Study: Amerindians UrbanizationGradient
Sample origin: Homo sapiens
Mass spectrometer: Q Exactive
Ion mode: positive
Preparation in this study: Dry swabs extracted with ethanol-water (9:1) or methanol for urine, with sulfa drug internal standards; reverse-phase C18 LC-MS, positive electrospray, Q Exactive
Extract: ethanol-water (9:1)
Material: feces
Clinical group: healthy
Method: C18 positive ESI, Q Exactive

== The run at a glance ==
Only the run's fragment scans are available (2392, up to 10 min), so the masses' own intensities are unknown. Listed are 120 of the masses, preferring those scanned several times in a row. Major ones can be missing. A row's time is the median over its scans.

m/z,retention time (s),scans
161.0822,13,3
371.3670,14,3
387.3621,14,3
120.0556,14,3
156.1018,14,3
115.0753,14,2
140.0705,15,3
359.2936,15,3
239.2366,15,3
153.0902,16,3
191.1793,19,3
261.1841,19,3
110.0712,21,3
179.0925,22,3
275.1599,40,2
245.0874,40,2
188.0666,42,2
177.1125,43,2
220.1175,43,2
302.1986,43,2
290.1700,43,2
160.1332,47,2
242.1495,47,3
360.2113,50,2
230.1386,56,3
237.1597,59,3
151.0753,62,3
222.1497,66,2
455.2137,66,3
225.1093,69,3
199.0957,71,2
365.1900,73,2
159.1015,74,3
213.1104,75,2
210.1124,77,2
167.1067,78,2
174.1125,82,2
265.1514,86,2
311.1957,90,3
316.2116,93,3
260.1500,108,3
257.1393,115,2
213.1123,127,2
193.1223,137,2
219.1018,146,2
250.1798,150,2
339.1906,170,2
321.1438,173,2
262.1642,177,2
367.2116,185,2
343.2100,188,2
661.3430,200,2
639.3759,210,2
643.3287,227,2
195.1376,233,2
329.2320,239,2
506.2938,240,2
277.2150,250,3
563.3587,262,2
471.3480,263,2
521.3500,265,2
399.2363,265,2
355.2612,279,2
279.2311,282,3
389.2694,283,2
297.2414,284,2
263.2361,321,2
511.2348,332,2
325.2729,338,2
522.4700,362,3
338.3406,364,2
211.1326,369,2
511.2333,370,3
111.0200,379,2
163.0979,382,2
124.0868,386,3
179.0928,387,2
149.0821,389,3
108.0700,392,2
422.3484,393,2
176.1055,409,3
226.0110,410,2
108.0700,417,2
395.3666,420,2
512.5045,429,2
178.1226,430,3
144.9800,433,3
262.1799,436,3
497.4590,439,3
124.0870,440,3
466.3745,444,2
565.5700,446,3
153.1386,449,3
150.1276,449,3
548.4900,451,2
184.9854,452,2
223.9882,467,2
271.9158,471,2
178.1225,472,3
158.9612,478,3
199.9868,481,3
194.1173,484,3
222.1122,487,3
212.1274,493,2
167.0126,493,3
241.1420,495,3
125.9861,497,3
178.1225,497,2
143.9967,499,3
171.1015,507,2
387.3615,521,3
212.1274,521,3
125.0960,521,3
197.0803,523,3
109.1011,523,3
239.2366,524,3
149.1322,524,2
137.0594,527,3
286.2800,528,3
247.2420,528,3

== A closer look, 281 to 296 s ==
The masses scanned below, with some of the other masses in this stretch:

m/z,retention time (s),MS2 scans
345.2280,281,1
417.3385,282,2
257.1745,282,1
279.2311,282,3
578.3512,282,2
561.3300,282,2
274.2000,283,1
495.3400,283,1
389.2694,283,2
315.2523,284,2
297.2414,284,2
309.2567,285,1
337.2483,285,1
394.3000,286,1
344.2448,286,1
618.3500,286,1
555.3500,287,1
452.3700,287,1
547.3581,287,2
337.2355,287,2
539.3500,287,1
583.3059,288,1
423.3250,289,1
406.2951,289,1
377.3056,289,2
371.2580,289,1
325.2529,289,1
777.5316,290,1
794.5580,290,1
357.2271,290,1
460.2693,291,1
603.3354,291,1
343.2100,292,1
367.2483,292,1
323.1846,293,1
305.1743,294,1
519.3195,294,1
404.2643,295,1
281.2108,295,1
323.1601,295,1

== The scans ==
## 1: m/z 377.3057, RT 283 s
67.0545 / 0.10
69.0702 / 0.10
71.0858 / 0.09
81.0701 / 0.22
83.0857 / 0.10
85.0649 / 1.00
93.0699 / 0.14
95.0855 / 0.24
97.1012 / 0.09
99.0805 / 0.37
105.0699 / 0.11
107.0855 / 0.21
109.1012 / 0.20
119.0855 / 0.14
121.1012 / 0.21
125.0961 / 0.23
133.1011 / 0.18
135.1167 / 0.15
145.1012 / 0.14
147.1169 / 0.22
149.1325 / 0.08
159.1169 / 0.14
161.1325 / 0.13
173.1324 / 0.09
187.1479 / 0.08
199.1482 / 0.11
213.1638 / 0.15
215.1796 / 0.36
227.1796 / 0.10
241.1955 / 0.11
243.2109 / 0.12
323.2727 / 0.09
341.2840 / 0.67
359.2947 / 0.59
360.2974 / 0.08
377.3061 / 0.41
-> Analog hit: Deoxycholic acid | CC(CCC(=O)O)C1CCC2C3CCC4CC(O)CCC4(C)C3CC(O)C12C | [M+H-H2O]+ | delta +2.0157 | +H2. 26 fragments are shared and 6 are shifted. That gives C24H41O3+. Treat the relationship as a lead only.
Peaks:
67.0545 C5H7+
69.0702 C5H9+
71.0858 C5H11+
81.0701 C6H9+
83.0857 C6H11+
85.0649 C5H9O+
93.0699 C7H9+
95.0855 C7H11+
97.1012 C7H13+
105.0699 C8H9+
107.0855 C8H11+
109.1012 C8H13+
119.0855 C9H11+
133.1011 C10H13+
135.1167 C10H15+
145.1012 C11H13+
147.1169 C11H15+
149.1325 C11H17+
159.1169 C12H15+
161.1325 C12H17+
173.1324 C13H17+
187.1479 C14H19+
215.1796 C16H23+
243.2109 C18H27+
323.2727 C24H35+ loss of 3 H2O
341.2840 C24H37O+ loss of 2 H2O
359.2947 C24H39O2+ loss of H2O
377.3061 C24H41O3+ precursor

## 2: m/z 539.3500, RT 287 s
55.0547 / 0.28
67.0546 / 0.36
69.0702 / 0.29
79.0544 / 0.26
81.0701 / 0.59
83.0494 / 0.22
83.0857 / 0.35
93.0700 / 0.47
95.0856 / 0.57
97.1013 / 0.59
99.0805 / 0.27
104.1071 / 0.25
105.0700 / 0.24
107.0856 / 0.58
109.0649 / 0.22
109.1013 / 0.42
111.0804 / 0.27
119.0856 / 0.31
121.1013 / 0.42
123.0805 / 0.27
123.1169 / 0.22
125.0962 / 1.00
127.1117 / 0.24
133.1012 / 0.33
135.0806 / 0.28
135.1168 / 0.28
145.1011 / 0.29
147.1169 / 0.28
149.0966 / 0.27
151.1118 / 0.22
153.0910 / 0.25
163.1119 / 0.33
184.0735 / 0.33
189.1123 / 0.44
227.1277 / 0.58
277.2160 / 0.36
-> Small ions: 147.1169 C11H15+, 145.1011 C11H13+, 135.1168 C10H15+, 133.1012 C10H13+, 123.1169 C9H15+, 119.0856 C9H11+, 109.1013 C8H13+, 107.0856 C8H11+, 105.0700 C8H9+, 104.1071 C5H14NO+, 97.1013 C7H13+, 95.0856 C7H11+, 93.0700 C7H9+, 83.0857 C6H11+, 81.0701 C6H9+, 79.0544 C6H7+, 69.0702 C5H9+, 67.0546 C5H7+, 55.0547 C4H7+. Possible markers: 104.1071 (choline). Tentative formulas, best first: C29H51N2O5S+, score 0.22. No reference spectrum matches.

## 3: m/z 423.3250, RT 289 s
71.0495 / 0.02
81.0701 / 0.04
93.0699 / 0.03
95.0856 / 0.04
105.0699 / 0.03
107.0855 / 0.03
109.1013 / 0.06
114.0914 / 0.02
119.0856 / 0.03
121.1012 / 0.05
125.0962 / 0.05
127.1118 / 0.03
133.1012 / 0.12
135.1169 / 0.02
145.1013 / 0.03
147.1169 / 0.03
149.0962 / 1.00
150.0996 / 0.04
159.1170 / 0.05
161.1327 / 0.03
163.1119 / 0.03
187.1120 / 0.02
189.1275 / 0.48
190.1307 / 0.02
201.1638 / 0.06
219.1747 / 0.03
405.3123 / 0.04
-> Ion formula C29H43O2+; adduct and structure open. (p = 0.99). Class: Prenol lipids.
Peaks:
109.1013 C8H13+
133.1012 C10H13+
149.0962 C10H13O+
159.1170 C12H15+
189.1275 C13H17O+
201.1638 C15H21+
405.3123 C29H41O+ loss of H2O

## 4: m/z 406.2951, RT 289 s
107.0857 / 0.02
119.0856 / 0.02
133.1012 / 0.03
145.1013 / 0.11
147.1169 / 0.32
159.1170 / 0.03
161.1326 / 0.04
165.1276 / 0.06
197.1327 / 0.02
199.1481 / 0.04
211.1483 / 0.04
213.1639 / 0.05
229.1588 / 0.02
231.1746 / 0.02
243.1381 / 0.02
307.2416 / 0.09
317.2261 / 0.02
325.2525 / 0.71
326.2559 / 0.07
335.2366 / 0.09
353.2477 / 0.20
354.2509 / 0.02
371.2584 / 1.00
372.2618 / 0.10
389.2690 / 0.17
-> Ion formula C24H40NO4+; adduct and structure open. (p = 1.00). Class: Steroids and steroid derivatives.
Peaks:
145.1013 C11H13+
147.1169 C11H15+
165.1276 C11H17O+
213.1639 C16H21+
307.2416 C23H31+
325.2525 C23H33O+
335.2366 C24H31O+
353.2477 C24H33O2+ loss of 2 H2O + NH3
371.2584 C24H35O3+ loss of H2O + NH3
389.2690 C24H37O4+ loss of NH3

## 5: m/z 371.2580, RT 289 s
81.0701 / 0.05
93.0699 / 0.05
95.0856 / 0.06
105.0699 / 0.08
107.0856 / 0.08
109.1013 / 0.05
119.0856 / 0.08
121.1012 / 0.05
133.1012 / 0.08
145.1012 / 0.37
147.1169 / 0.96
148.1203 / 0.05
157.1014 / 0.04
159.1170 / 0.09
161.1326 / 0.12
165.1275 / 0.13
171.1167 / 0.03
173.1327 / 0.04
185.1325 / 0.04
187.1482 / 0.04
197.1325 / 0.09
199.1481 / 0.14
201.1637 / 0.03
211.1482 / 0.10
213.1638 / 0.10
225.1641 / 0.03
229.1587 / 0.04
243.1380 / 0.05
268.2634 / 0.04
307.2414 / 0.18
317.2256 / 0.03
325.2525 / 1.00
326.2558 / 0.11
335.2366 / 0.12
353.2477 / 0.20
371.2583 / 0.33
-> Ion formula C24H35O3+; adduct and structure open. (p = 1.00).
Peaks:
81.0701 C6H9+
93.0699 C7H9+
95.0856 C7H11+
105.0699 C8H9+
107.0856 C8H11+
109.1013 C8H13+
119.0856 C9H11+
133.1012 C10H13+
145.1012 C11H13+
147.1169 C11H15+
157.1014 C12H13+
159.1170 C12H15+
161.1326 C12H17+
165.1275 C11H17O+
185.1325 C14H17+
197.1325 C15H17+
199.1481 C15H19+
211.1482 C16H19+
213.1638 C16H21+
229.1587 C16H21O+
243.1380 C16H19O2+
307.2414 C23H31+ loss of CH2O2 + H2O
325.2525 C23H33O+ loss of CH2O2
335.2366 C24H31O+ loss of 2 H2O
353.2477 C24H33O2+ loss of H2O
371.2583 C24H35O3+ precursor

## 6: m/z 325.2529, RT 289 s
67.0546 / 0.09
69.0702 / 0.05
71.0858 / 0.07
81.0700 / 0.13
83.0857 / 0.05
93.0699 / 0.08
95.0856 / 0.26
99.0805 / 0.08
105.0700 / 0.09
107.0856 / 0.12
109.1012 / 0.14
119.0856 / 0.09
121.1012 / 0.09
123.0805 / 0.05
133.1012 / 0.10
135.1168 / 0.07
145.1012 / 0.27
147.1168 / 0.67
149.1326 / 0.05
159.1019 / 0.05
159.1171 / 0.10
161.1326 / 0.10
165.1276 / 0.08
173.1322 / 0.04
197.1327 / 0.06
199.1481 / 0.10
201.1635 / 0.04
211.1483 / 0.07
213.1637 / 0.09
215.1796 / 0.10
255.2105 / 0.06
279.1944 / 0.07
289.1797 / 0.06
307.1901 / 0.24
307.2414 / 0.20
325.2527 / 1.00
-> Ion formula C23H33O+; adduct and structure open. (p = 0.99).
Peaks:
67.0546 C5H7+
69.0702 C5H9+
71.0858 C5H11+
81.0700 C6H9+
83.0857 C6H11+
93.0699 C7H9+
95.0856 C7H11+
99.0805 C6H11O+
105.0700 C8H9+
107.0856 C8H11+
109.1012 C8H13+
119.0856 C9H11+
123.0805 C8H11O+
133.1012 C10H13+
135.1168 C10H15+
145.1012 C11H13+
147.1168 C11H15+
149.1326 C11H17+
159.1171 C12H15+
161.1326 C12H17+
165.1276 C11H17O+
173.1322 C13H17+
197.1327 C15H17+
199.1481 C15H19+
201.1635 C15H21+
211.1483 C16H19+
213.1637 C16H21+
215.1796 C16H23+
255.2105 C19H27+ loss of C4H6O
307.2414 C23H31+ loss of H2O
325.2527 C23H33O+ precursor

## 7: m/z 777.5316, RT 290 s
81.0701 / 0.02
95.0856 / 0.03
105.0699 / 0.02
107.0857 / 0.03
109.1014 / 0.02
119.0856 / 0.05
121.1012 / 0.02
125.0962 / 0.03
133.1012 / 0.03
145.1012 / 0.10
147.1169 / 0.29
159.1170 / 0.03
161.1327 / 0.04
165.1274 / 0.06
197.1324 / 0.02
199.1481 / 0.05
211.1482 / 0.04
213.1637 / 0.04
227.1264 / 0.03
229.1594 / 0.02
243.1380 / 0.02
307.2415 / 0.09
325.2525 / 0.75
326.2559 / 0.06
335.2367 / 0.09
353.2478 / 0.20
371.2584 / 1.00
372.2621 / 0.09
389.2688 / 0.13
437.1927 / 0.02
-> Ion formula probably C48H73O8+. (p = 0.90).
Peaks:
119.0856 C9H11+
145.1012 C11H13+
147.1169 C11H15+
161.1327 C12H17+
165.1274 C11H17O+
199.1481 C15H19+
307.2415 C23H31+
325.2525 C23H33O+
335.2367 C24H31O+
353.2478 C24H33O2+
371.2584 C24H35O3+
389.2688 C24H37O4+

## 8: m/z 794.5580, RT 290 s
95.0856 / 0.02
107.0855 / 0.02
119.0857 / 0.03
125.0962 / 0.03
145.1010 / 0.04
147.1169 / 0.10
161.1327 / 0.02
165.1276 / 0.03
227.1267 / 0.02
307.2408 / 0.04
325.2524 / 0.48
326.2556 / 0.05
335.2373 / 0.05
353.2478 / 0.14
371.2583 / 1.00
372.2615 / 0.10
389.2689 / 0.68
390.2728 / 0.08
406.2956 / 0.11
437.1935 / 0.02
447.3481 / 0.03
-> C48H76NO8+; most likely C24H36O4 as [2M+NH4]+. No structure assigned. (p = 0.77). Class: Steroids and steroid derivatives. Another ion of the same compound would help confirm this.
Peaks:
145.1010 C11H13+
147.1169 C11H15+
307.2408 C23H31+
325.2524 C23H33O+
335.2373 C24H31O+
353.2478 C24H33O2+
371.2583 C24H35O3+
389.2689 C24H37O4+
406.2956 C24H40NO4+

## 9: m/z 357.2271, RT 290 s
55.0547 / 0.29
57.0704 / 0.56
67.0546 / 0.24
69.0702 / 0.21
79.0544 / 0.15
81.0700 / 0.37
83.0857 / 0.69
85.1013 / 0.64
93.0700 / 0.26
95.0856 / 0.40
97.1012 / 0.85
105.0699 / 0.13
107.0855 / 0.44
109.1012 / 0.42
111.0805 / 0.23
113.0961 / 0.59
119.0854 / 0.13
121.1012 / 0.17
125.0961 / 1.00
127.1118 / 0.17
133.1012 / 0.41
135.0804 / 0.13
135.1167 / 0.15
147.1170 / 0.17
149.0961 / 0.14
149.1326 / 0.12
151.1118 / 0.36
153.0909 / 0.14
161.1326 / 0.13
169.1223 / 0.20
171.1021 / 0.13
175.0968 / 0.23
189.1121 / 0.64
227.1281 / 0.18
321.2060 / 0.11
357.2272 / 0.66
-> Ion formula probably C19H33O6+. This spectrum alone may not be enough to confirm it. (p = 0.53).
Peaks:
55.0547 C4H7+
57.0704 C4H9+
67.0546 C5H7+
69.0702 C5H9+
79.0544 C6H7+
81.0700 C6H9+
83.0857 C6H11+
85.1013 C6H13+
93.0700 C7H9+
95.0856 C7H11+
97.1012 C7H13+
105.0699 C8H9+
107.0855 C8H11+
109.1012 C8H13+
111.0805 C7H11O+
113.0961 C7H13O+
119.0854 C9H11+
127.1118 C8H15O+
133.1012 C10H13+
135.0804 C9H11O+
135.1167 C10H15+
147.1170 C11H15+
149.0961 C10H13O+
149.1326 C11H17+
151.1118 C10H15O+
153.0909 C9H13O2+
161.1326 C12H17+
169.1223 C10H17O2+
171.1021 C9H15O3+
175.0968 C8H15O4+
189.1121 C9H17O4+
227.1281 C12H19O4+
321.2060 C19H29O4+ loss of 2 H2O
357.2272 C19H33O6+ precursor

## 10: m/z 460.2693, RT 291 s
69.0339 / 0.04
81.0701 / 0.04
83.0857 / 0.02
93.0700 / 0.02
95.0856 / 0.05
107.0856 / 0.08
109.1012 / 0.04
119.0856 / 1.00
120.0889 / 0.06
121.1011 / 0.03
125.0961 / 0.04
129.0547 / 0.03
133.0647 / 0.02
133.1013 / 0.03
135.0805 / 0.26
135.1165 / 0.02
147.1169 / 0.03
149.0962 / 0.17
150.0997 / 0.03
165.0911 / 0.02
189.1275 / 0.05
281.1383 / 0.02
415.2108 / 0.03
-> C26H38NO6+; most likely C26H34O6 as [M+NH4]+. No structure assigned. (p = 0.71).
Peaks:
95.0856 C7H11+
107.0856 C8H11+
109.1012 C8H13+
119.0856 C9H11+
135.0805 C9H11O+
149.0962 C10H13O+
189.1275 C13H17O+

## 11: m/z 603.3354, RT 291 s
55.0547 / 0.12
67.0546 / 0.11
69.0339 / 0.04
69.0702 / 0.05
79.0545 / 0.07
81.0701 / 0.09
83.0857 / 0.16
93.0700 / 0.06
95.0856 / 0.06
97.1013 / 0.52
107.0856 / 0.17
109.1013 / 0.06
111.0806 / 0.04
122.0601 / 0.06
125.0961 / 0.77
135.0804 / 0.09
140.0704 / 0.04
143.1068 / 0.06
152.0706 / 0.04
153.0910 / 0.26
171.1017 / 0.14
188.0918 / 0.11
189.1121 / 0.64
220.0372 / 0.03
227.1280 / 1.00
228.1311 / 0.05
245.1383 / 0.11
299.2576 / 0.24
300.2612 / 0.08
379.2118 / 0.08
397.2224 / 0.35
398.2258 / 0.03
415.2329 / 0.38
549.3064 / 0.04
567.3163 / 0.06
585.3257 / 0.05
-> Ion formula probably C30H51O12+.
Peaks:
55.0547 C4H7+
67.0546 C5H7+
69.0702 C5H9+
79.0545 C6H7+
81.0701 C6H9+
83.0857 C6H11+
93.0700 C7H9+
95.0856 C7H11+
97.1013 C7H13+
107.0856 C8H11+
109.1013 C8H13+
111.0806 C7H11O+
135.0804 C9H11O+
143.1068 C8H15O2+
153.0910 C9H13O2+
171.1017 C9H15O3+
189.1121 C9H17O4+
227.1280 C12H19O4+
245.1383 C12H21O5+
299.2576 C18H35O3+
379.2118 C21H31O6+
397.2224 C21H33O7+
415.2329 C21H35O8+
567.3163 C30H47O10+ loss of 2 H2O
585.3257 C30H49O11+ loss of H2O

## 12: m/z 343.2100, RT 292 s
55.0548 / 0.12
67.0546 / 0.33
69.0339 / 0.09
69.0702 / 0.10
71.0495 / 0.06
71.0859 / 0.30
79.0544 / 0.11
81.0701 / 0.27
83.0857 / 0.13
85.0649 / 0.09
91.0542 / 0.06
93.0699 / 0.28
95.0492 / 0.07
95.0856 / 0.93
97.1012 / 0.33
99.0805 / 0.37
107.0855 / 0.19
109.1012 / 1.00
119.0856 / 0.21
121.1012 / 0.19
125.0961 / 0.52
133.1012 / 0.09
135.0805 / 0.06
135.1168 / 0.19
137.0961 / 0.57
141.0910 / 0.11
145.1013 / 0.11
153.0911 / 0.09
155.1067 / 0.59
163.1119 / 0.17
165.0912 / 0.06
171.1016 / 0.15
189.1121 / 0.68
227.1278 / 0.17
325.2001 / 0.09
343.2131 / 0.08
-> C18H31O6+; most likely C18H30O6 as [M+H]+. No structure assigned. (p = 0.87).
Peaks:
55.0548 C4H7+
67.0546 C5H7+
69.0339 C4H5O+
69.0702 C5H9+
71.0495 C4H7O+
71.0859 C5H11+
79.0544 C6H7+
81.0701 C6H9+
83.0857 C6H11+
85.0649 C5H9O+
91.0542 C7H7+
93.0699 C7H9+
95.0492 C6H7O+
95.0856 C7H11+
97.1012 C7H13+
99.0805 C6H11O+
107.0855 C8H11+
109.1012 C8H13+
119.0856 C9H11+
133.1012 C10H13+
135.0805 C9H11O+
135.1168 C10H15+
137.0961 C9H13O+
141.0910 C8H13O2+
145.1013 C11H13+
153.0911 C9H13O2+
155.1067 C9H15O2+
163.1119 C11H15O+
165.0912 C10H13O2+
171.1016 C9H15O3+
189.1121 C9H17O4+
227.1278 C12H19O4+
325.2001 C18H29O5+ loss of H2O
343.2131 C18H31O6+ precursor

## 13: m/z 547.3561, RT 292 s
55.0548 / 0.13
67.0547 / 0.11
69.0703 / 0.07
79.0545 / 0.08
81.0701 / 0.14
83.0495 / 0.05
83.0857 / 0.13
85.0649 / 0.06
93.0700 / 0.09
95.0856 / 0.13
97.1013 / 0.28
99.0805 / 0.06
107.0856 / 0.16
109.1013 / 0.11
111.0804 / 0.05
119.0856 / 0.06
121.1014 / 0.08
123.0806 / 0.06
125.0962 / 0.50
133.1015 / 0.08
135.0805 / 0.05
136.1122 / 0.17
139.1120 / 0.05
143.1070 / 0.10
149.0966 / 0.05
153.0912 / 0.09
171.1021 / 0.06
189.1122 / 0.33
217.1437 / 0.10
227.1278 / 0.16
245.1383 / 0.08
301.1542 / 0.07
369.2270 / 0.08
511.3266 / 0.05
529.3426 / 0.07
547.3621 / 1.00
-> Ion formula probably C30H52NaO7+. This spectrum alone may not be enough to confirm it. (p = 0.56).
Peaks:
55.0548 C4H7+
67.0547 C5H7+
69.0703 C5H9+
79.0545 C6H7+
81.0701 C6H9+
83.0495 C5H7O+
83.0857 C6H11+
85.0649 C5H9O+
93.0700 C7H9+
95.0856 C7H11+
97.1013 C7H13+
99.0805 C6H11O+
107.0856 C8H11+
109.1013 C8H13+
111.0804 C7H11O+
119.0856 C9H11+
123.0806 C8H11O+
133.1015 C10H13+
135.0805 C9H11O+
139.1120 C9H15O+
143.1070 C8H15O2+
149.0966 C10H13O+
153.0912 C9H13O2+
171.1021 C9H15O3+
189.1122 C9H17O4+
217.1437 C11H21O4+
227.1278 C12H19O4+
245.1383 C12H21O5+
547.3621 C30H52NaO7+ precursor

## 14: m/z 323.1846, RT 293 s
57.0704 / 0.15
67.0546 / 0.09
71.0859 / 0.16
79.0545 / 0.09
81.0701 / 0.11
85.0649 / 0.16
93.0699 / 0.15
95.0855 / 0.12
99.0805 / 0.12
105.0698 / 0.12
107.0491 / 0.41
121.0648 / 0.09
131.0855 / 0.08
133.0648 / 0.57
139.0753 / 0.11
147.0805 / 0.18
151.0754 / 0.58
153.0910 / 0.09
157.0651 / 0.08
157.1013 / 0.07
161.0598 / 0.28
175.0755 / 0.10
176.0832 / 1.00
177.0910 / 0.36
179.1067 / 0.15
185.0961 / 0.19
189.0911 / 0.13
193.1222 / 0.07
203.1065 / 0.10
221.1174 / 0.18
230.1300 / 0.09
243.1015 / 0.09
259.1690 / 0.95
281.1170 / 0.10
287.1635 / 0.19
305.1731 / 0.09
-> Ion formula probably C16H28NaO5+. Another ion of the same compound would help confirm this. (p = 0.52).
Peaks:
57.0704 C4H9+
67.0546 C5H7+
71.0859 C5H11+
79.0545 C6H7+
81.0701 C6H9+
85.0649 C5H9O+
93.0699 C7H9+
95.0855 C7H11+
99.0805 C6H11O+
105.0698 C8H9+
107.0491 C7H7O+
121.0648 C8H9O+
131.0855 C10H11+
133.0648 C9H9O+
139.0753 C8H11O2+
147.0805 C10H11O+
151.0754 C9H11O2+
153.0910 C9H13O2+
157.0651 C11H9O+
157.1013 C12H13+
161.0598 C10H9O2+
175.0755 C11H11O2+
176.0832 C11H12O2+•
177.0910 C11H13O2+
179.1067 C11H15O2+
185.0961 C13H13O+
193.1222 C12H17O2+
203.1065 C13H15O2+
221.1174 C13H17O3+
305.1731 C16H26NaO4+ loss of H2O

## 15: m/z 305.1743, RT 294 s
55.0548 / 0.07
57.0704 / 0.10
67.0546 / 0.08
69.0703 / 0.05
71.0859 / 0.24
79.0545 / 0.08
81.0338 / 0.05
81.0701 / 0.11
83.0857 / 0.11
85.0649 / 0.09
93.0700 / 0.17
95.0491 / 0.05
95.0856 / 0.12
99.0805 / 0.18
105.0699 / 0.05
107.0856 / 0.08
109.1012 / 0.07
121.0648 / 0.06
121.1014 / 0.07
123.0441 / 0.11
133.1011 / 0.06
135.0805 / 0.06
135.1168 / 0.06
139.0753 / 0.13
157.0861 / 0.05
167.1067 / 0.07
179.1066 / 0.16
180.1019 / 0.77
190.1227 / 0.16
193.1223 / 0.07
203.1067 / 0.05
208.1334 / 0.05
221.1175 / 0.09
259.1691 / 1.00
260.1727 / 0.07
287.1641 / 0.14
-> C18H25O4+; most likely C18H24O4 as [M+H]+. No structure assigned. (p = 0.70).
Peaks:
55.0548 C4H7+
57.0704 C4H9+
67.0546 C5H7+
69.0703 C5H9+
71.0859 C5H11+
79.0545 C6H7+
81.0338 C5H5O+
81.0701 C6H9+
83.0857 C6H11+
85.0649 C5H9O+
93.0700 C7H9+
95.0491 C6H7O+
95.0856 C7H11+
99.0805 C6H11O+
105.0699 C8H9+
107.0856 C8H11+
109.1012 C8H13+
121.0648 C8H9O+
123.0441 C7H7O2+
133.1011 C10H13+
135.0805 C9H11O+
135.1168 C10H15+
139.0753 C8H11O2+
157.0861 C8H13O3+
167.1067 C10H15O2+
179.1066 C11H15O2+
193.1223 C12H17O2+
203.1067 C13H15O2+
221.1175 C13H17O3+ loss of C5H8O
259.1691 C17H23O2+ loss of CH2O2
287.1641 C18H23O3+ loss of H2O
Chance of each structure for C18H24O4 [M+H]+:
2,3-di(hexanoyl)cyclohexa-2,5-diene-1,4-dione, CCCCCC(=O)C1=C(C(=O)CCCCC)C(=O)C=CC1=O (0.06)
prosolanapyrone II, CC=CC=CCCCCC=Cc1cc(OC)c(CO)c(=O)o1 (0.04)
CCC(C1CCc2cc(OC)ccc2C1=O)C(C)(C)C(=O)O (0.03)
not listed (0.87)

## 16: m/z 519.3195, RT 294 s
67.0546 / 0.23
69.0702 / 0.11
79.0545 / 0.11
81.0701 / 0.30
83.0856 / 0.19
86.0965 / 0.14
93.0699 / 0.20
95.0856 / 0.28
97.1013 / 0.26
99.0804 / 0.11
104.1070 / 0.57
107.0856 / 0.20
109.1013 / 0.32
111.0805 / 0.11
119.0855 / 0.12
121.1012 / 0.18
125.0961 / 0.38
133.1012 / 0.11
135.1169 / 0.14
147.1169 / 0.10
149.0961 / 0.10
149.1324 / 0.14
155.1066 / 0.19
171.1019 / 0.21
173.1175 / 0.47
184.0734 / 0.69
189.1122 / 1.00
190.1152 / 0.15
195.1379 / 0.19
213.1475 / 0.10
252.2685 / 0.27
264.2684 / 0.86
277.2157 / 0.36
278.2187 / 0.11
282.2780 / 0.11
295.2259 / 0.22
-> Small ions: 149.1324 C11H17+, 147.1169 C11H15+, 135.1169 C10H15+, 133.1012 C10H13+, 119.0855 C9H11+, 109.1013 C8H13+, 107.0856 C8H11+, 104.1070 C5H14NO+, 97.1013 C7H13+, 95.0856 C7H11+, 93.0699 C7H9+, 86.0965 C5H12N+, 83.0856 C6H11+, 81.0701 C6H9+, 79.0545 C6H7+, 69.0702 C5H9+, 67.0546 C5H7+. Possible markers: 104.1070 (choline). No confident formula. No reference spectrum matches.

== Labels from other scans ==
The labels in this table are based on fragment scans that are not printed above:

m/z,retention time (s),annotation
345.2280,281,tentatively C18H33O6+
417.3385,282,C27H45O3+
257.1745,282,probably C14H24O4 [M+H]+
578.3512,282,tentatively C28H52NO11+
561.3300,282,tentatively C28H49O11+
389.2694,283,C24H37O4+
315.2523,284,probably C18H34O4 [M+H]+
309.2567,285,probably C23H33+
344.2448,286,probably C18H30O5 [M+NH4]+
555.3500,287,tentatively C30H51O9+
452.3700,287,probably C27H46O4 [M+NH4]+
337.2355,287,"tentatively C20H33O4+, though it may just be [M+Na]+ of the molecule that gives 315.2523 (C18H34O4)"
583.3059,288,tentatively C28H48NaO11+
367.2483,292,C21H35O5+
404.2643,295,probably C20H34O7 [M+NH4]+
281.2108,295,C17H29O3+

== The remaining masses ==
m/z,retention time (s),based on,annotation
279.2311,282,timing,probably [M+H-2H2O]+ of the molecule that gives 315.2523 (C18H34O4)
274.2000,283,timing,probably [M+NH4]+ of the molecule that gives 257.1745 (C14H24O4)
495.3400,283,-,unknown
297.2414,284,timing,probably [M+H-H2O]+ of the molecule that gives 315.2523 (C18H34O4)
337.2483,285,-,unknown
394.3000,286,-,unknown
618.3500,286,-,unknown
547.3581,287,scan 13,tentatively C30H52NaO7+
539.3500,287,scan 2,unknown
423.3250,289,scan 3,C29H43O2+
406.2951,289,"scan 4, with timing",probably [M+NH4]+ of the molecule that gives 794.5580 (C24H36O4)
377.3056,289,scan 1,C24H41O3+
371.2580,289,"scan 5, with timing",probably [M+H-H2O]+ of the molecule that gives 794.5580 (C24H36O4)
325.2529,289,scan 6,C23H33O+
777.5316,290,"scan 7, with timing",probably [2M+H]+ of the molecule that gives 794.5580 (C24H36O4)
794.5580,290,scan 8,probably C24H36O4 [2M+NH4]+
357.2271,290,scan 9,tentatively C19H33O6+
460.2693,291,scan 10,probably C26H34O6 [M+NH4]+
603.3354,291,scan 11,tentatively C30H51O12+
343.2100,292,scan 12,probably C18H30O6 [M+H]+
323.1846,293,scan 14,tentatively C16H28NaO5+
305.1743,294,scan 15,probably C18H24O4 [M+H]+
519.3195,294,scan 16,unknown
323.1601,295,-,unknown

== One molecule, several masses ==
- At 282 s, 2 masses probably come from one molecule, C14H24O4: 257.1745 [M+H]+ and 274.2000 [M+NH4]+.
- At 284 s, 3 masses probably come from one molecule, C18H34O4: 315.2523 [M+H]+, 297.2414 [M+H-H2O]+ and 279.2311 [M+H-2H2O]+.
- At 290 s, 4 masses probably come from one molecule, C24H36O4: 794.5580 [2M+NH4]+, 406.2951 [M+NH4]+, 371.2580 [M+H-H2O]+ and 777.5316 [2M+H]+.